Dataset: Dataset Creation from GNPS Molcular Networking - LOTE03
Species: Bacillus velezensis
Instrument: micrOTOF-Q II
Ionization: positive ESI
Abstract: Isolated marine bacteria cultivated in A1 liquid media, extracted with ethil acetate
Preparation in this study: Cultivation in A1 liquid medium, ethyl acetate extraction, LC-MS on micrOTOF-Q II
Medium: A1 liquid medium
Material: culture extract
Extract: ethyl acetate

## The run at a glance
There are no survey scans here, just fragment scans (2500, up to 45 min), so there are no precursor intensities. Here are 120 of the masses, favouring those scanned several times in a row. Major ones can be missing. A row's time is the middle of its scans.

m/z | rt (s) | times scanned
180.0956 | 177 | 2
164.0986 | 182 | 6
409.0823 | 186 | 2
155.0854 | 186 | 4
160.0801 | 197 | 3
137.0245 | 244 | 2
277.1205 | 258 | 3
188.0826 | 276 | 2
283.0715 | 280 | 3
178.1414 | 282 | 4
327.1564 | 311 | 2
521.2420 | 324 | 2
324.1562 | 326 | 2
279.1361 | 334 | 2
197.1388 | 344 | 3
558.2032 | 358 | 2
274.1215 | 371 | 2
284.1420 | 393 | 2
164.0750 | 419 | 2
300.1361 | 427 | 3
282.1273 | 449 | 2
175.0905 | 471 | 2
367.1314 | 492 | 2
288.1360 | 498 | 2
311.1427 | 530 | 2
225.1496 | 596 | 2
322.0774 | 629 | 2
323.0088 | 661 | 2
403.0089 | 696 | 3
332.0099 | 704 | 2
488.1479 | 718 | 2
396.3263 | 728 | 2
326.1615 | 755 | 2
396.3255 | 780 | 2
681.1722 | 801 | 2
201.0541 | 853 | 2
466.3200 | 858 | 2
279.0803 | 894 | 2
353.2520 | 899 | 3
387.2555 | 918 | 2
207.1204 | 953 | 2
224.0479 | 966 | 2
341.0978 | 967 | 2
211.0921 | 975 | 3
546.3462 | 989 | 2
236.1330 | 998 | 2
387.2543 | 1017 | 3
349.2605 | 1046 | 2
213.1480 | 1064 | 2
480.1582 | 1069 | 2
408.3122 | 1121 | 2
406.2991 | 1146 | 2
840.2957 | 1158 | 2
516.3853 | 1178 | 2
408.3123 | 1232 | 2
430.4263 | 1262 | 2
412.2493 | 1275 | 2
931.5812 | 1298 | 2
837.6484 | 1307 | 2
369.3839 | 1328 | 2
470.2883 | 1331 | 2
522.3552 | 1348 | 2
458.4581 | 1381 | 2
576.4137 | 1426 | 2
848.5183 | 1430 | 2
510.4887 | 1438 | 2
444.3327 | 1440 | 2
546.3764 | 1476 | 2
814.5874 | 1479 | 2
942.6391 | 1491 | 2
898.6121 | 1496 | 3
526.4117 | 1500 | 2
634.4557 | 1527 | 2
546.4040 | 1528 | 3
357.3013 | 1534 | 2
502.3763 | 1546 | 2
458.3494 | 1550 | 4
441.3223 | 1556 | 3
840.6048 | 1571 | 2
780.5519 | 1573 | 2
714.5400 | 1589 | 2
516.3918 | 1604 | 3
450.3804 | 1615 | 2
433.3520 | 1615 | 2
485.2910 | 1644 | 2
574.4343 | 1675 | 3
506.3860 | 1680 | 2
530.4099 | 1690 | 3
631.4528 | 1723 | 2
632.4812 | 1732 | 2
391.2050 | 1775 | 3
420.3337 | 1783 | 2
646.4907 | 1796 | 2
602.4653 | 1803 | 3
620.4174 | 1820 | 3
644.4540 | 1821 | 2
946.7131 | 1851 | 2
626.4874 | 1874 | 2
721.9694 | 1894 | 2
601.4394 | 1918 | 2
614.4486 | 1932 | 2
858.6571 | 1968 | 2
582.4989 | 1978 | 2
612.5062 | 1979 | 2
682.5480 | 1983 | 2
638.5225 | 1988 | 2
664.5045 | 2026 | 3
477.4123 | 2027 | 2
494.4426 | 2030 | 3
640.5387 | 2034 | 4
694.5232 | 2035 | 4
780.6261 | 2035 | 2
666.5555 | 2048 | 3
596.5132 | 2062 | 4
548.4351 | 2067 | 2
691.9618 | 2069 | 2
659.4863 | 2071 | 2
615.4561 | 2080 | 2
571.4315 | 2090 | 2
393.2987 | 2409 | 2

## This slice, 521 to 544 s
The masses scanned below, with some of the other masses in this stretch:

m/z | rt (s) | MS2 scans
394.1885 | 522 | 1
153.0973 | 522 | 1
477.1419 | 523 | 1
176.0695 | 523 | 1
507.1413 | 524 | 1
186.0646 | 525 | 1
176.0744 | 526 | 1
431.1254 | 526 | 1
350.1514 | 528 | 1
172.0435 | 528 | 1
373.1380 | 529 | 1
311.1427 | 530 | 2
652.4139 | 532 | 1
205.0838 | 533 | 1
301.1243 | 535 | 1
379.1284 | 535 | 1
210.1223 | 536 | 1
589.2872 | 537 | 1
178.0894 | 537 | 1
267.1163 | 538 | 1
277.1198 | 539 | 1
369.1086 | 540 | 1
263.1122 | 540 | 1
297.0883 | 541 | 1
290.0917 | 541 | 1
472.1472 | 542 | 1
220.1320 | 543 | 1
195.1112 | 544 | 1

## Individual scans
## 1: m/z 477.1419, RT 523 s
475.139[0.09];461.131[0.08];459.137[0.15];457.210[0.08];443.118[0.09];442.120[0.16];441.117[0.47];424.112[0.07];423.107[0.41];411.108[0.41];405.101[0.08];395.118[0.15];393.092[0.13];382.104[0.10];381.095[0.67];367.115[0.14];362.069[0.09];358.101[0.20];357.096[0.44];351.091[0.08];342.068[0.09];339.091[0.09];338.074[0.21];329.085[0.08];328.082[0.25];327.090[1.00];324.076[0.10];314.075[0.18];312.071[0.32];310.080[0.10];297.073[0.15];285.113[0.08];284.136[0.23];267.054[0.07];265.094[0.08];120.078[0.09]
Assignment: Ion C23H25O11+, likely [M+H]+ of C23H24O11; structure open. Likely class: Flavonoids.
Peaks: 265.094 C10H17O8+; 285.113 C17H17O4+; 327.090 C11H19O11+; 339.091 C12H19O11+; 351.091 C13H19O11+; 357.096 C19H17O7+; 367.115 C21H19O6+; 381.095 C21H17O7+; 411.108 C22H19O8+; 423.107 C23H19O8+ loss of 3 H2O; 441.117 C23H21O9+ loss of 2 H2O

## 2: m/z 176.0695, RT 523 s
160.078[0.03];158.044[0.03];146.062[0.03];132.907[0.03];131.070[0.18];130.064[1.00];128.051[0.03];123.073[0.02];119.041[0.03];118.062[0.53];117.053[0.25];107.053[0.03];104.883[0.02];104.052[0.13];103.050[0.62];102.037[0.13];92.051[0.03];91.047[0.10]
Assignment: Mass differences fit CH2O2 to 130.064.

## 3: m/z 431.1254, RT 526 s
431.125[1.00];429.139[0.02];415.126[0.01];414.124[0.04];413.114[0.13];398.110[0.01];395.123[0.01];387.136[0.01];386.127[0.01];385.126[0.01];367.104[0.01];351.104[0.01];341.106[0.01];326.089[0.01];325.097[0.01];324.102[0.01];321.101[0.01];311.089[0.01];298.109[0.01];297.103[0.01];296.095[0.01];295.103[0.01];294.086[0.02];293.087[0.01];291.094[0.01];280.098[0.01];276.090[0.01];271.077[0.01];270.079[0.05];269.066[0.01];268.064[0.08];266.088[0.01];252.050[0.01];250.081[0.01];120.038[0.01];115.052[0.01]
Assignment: Formula candidates: C16H23N4O8S+ 0.13. Mass differences fit H2O to 413.114.

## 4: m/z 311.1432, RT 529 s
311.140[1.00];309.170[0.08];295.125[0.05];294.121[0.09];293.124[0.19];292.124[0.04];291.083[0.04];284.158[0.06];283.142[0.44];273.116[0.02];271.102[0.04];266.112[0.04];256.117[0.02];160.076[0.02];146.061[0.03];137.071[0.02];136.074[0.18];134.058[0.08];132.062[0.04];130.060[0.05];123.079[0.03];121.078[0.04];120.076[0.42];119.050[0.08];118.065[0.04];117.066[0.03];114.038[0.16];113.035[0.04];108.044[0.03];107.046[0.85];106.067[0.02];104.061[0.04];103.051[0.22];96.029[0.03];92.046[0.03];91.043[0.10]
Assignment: Ion formula probably C18H19N2O3+. A better scan would help confirm this.

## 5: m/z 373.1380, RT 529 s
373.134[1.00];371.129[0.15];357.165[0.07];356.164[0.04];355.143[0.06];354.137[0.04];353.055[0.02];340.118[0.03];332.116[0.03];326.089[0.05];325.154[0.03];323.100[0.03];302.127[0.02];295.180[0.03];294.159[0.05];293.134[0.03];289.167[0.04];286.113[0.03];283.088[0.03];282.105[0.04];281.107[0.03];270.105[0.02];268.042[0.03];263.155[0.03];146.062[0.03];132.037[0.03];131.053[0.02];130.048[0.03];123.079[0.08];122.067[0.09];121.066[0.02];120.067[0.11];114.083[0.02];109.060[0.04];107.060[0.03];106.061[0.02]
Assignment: Fragments with one fitting formula: 121.066 C8H9O+.

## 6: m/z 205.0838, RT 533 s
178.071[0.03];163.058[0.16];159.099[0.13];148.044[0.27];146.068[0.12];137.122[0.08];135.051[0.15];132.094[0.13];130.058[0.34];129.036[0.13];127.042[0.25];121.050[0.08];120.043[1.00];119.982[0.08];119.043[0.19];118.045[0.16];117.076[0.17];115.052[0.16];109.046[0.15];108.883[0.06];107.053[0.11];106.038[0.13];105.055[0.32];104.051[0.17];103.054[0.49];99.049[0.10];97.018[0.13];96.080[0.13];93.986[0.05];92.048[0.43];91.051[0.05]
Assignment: Fragments with one fitting formula: 105.055 C4H9O3+.

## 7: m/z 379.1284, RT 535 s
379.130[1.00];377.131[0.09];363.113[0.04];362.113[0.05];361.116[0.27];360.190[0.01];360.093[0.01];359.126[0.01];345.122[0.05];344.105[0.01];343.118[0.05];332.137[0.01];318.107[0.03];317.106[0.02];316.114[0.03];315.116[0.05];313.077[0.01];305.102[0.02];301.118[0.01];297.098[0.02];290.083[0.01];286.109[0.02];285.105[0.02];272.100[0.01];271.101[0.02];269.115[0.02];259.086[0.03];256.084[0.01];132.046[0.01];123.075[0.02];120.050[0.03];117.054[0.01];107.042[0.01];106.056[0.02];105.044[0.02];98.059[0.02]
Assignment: Ion formula probably C19H20N2NaO5+. This ion alone may not settle the call.

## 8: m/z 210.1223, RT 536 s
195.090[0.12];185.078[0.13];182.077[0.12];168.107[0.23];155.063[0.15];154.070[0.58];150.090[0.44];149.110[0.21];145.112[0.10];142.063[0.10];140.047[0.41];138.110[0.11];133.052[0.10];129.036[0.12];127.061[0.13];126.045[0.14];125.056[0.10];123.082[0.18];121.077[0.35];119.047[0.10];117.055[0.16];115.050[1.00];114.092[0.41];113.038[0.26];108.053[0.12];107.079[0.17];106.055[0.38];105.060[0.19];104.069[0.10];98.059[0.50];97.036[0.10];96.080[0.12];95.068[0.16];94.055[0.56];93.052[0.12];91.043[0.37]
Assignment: Fragments with one fitting formula: 115.050 C4H7N2O2+.

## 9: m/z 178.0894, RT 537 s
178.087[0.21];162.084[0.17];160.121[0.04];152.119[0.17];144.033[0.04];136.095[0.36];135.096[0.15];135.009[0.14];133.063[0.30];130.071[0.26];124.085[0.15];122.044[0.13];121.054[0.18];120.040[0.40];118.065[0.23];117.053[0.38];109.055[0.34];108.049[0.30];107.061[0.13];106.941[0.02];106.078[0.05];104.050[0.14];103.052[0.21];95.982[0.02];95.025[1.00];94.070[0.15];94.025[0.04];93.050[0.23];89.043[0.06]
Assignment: Unassigned.

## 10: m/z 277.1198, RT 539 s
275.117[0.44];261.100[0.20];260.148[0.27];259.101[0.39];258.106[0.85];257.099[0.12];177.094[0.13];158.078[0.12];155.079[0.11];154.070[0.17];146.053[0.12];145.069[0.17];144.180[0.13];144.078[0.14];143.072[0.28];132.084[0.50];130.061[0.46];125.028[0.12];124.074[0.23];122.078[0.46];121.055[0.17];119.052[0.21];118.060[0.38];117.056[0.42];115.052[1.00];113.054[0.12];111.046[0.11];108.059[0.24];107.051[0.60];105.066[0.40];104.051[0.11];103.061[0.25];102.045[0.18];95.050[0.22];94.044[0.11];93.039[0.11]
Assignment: Ion C14H17N2O4+, likely [M+H]+ of C14H16N2O4; structure open.

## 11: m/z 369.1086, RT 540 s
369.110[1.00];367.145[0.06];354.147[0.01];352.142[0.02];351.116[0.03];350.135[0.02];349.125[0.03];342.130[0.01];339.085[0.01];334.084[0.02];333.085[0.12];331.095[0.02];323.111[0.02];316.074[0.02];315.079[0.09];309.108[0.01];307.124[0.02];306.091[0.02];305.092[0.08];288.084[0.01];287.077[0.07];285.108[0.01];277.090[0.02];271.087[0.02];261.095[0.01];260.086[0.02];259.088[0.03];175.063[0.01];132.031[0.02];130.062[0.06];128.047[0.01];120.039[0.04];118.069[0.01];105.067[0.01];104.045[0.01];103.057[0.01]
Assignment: Mass differences fit 2 H2O to 333.085, CH2O2 + H2O to 305.092.

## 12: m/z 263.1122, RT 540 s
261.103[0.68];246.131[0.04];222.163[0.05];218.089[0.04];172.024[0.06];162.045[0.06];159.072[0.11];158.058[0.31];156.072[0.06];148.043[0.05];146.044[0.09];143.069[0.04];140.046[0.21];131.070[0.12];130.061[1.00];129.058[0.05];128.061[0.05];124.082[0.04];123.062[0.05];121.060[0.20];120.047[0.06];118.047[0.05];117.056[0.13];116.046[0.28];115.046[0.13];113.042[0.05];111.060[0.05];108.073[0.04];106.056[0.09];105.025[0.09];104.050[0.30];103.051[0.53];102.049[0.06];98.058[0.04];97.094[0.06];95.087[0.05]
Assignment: Mass differences fit C5H8O4 to 131.070. Fragments with one fitting formula: 104.050 C7H6N+.

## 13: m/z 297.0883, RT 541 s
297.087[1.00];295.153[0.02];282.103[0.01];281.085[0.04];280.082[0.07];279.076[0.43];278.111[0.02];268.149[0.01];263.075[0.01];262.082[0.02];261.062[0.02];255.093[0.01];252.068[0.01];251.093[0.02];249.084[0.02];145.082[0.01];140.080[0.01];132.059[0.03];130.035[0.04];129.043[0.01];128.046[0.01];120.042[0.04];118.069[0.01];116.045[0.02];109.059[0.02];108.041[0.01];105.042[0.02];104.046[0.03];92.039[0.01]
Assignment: Ion formula probably C16H13N2O4+.
Peaks: 279.076 C16H11N2O3+ loss of H2O; 297.087 C16H13N2O4+ (precursor)

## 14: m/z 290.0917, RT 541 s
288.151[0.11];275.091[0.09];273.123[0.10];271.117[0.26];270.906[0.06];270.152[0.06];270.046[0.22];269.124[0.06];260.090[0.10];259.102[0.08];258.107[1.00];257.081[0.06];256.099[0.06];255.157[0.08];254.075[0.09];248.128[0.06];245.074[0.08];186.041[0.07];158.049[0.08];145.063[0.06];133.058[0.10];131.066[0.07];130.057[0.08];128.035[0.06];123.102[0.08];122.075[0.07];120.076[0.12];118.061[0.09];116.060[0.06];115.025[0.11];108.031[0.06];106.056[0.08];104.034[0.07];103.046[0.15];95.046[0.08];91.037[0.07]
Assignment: Fragments with one fitting formula: 128.035 C5H6NO3+, 104.034 C3H6NO3+.

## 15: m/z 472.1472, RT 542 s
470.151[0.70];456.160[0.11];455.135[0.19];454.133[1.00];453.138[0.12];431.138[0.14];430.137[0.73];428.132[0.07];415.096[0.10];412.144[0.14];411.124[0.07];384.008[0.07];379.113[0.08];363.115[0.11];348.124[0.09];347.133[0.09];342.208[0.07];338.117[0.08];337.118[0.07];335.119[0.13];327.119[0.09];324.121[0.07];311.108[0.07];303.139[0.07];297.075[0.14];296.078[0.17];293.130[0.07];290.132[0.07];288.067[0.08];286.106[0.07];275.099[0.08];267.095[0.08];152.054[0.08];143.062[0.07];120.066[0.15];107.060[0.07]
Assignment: Mass differences fit H2O to 454.133, C2H2O to 430.137. Fragments with one fitting formula: 120.066 C4H10NO3+.

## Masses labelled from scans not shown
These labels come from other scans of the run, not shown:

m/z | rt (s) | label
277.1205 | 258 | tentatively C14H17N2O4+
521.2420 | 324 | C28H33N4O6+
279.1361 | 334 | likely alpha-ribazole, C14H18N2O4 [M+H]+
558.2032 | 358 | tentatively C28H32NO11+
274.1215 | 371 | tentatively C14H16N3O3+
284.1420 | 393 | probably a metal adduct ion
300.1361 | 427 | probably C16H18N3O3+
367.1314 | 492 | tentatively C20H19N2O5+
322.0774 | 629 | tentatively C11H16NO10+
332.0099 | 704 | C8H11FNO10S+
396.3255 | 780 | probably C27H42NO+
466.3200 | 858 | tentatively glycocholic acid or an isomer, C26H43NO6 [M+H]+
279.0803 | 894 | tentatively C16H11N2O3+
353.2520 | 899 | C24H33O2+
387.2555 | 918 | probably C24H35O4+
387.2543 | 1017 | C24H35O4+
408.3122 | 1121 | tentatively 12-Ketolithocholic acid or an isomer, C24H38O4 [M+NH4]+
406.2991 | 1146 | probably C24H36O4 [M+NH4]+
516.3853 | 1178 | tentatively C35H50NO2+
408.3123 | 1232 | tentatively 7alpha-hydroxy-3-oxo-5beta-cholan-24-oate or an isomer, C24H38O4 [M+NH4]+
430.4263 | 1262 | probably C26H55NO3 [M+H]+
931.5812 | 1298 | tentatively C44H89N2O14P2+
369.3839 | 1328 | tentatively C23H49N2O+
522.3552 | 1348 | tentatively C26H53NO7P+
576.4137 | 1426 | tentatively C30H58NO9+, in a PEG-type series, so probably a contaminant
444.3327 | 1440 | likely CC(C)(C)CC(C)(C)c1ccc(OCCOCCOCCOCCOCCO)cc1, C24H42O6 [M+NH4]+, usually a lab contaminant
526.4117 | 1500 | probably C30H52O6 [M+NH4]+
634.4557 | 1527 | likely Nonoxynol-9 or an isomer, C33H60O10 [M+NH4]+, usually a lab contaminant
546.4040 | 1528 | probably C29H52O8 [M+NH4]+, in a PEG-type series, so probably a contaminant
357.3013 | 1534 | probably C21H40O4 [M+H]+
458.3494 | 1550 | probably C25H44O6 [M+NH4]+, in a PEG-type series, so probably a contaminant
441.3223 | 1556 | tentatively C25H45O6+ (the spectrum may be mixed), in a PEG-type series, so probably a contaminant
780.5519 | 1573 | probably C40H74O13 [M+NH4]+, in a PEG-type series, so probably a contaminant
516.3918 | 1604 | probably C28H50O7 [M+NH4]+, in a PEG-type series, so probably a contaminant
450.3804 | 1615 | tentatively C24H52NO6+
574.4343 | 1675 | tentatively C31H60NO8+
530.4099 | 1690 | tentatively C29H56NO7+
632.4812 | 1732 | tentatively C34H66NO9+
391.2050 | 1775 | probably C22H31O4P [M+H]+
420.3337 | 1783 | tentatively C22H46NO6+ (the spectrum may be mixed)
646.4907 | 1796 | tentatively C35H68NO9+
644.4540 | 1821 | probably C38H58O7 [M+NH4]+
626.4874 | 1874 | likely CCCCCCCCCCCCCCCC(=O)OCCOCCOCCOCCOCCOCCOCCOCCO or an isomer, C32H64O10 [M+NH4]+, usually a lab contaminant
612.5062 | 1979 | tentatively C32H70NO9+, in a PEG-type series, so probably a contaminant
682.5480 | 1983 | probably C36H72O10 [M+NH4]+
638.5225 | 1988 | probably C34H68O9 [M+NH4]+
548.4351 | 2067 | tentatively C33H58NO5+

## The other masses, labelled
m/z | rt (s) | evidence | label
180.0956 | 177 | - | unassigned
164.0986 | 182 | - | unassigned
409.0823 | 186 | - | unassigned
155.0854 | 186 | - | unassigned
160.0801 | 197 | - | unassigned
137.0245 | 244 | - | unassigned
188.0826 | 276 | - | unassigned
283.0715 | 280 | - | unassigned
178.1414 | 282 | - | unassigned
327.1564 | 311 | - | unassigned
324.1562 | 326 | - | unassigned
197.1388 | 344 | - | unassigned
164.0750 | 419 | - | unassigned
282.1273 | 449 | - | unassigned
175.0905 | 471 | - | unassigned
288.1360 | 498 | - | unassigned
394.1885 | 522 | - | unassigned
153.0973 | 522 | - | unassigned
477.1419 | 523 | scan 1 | probably C23H24O11 [M+H]+
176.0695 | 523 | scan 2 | unassigned
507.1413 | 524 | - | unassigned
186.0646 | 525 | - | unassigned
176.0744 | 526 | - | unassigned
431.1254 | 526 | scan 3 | unassigned
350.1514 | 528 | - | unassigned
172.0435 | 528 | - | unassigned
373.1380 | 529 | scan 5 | unassigned
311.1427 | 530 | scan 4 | tentatively C18H19N2O3+
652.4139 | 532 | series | likely a PEG-type polymer or detergent, one of a series 44.026 Da apart in neutral mass
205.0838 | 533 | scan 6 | unassigned
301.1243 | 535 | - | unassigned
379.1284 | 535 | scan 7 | tentatively C19H20N2NaO5+
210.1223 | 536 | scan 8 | unassigned
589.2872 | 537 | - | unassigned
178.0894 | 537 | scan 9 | unassigned
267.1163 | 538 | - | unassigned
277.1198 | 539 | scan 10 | probably C14H16N2O4 [M+H]+
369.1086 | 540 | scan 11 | unassigned
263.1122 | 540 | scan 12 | unassigned
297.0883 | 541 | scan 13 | tentatively C16H13N2O4+
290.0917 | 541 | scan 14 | unassigned
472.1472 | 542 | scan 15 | unassigned
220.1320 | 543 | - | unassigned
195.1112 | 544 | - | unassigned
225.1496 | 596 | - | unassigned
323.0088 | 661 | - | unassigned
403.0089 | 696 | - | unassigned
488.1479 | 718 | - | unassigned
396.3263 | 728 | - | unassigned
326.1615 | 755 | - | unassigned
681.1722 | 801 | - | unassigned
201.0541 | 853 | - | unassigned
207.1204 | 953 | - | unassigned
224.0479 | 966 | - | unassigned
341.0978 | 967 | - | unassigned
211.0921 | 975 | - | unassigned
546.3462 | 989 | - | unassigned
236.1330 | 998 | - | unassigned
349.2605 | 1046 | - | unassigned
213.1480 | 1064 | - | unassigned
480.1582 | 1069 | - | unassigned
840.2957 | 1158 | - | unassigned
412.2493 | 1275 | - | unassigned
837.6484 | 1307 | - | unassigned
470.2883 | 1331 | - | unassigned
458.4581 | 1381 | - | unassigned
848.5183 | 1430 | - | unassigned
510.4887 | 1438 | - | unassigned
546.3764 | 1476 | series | likely a PEG-type polymer or detergent, one of a series 44.026 Da apart in neutral mass
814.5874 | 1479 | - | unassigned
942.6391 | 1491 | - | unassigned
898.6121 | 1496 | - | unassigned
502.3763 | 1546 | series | likely a PEG-type polymer or detergent, one of a series 44.026 Da apart in neutral mass
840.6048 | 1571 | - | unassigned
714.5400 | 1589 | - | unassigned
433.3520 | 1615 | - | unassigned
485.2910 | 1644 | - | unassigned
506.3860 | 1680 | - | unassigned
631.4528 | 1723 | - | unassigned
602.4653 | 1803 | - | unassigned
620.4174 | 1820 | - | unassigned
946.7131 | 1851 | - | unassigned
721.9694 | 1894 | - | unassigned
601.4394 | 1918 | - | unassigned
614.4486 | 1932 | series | likely a PEG-type polymer or detergent, one of a series 44.026 Da apart in neutral mass
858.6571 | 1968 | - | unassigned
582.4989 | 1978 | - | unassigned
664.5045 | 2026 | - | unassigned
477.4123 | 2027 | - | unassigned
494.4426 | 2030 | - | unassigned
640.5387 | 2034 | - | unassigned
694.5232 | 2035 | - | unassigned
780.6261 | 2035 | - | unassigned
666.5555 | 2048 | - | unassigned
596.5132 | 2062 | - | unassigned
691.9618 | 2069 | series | likely a PEG-type polymer or detergent, one of a series 44.026 Da apart in neutral mass
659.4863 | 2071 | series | likely a PEG-type polymer or detergent, one of a series 44.026 Da apart in neutral mass
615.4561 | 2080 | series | likely a PEG-type polymer or detergent, one of a series 44.026 Da apart in neutral mass
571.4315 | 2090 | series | likely a PEG-type polymer or detergent, one of a series 44.026 Da apart in neutral mass
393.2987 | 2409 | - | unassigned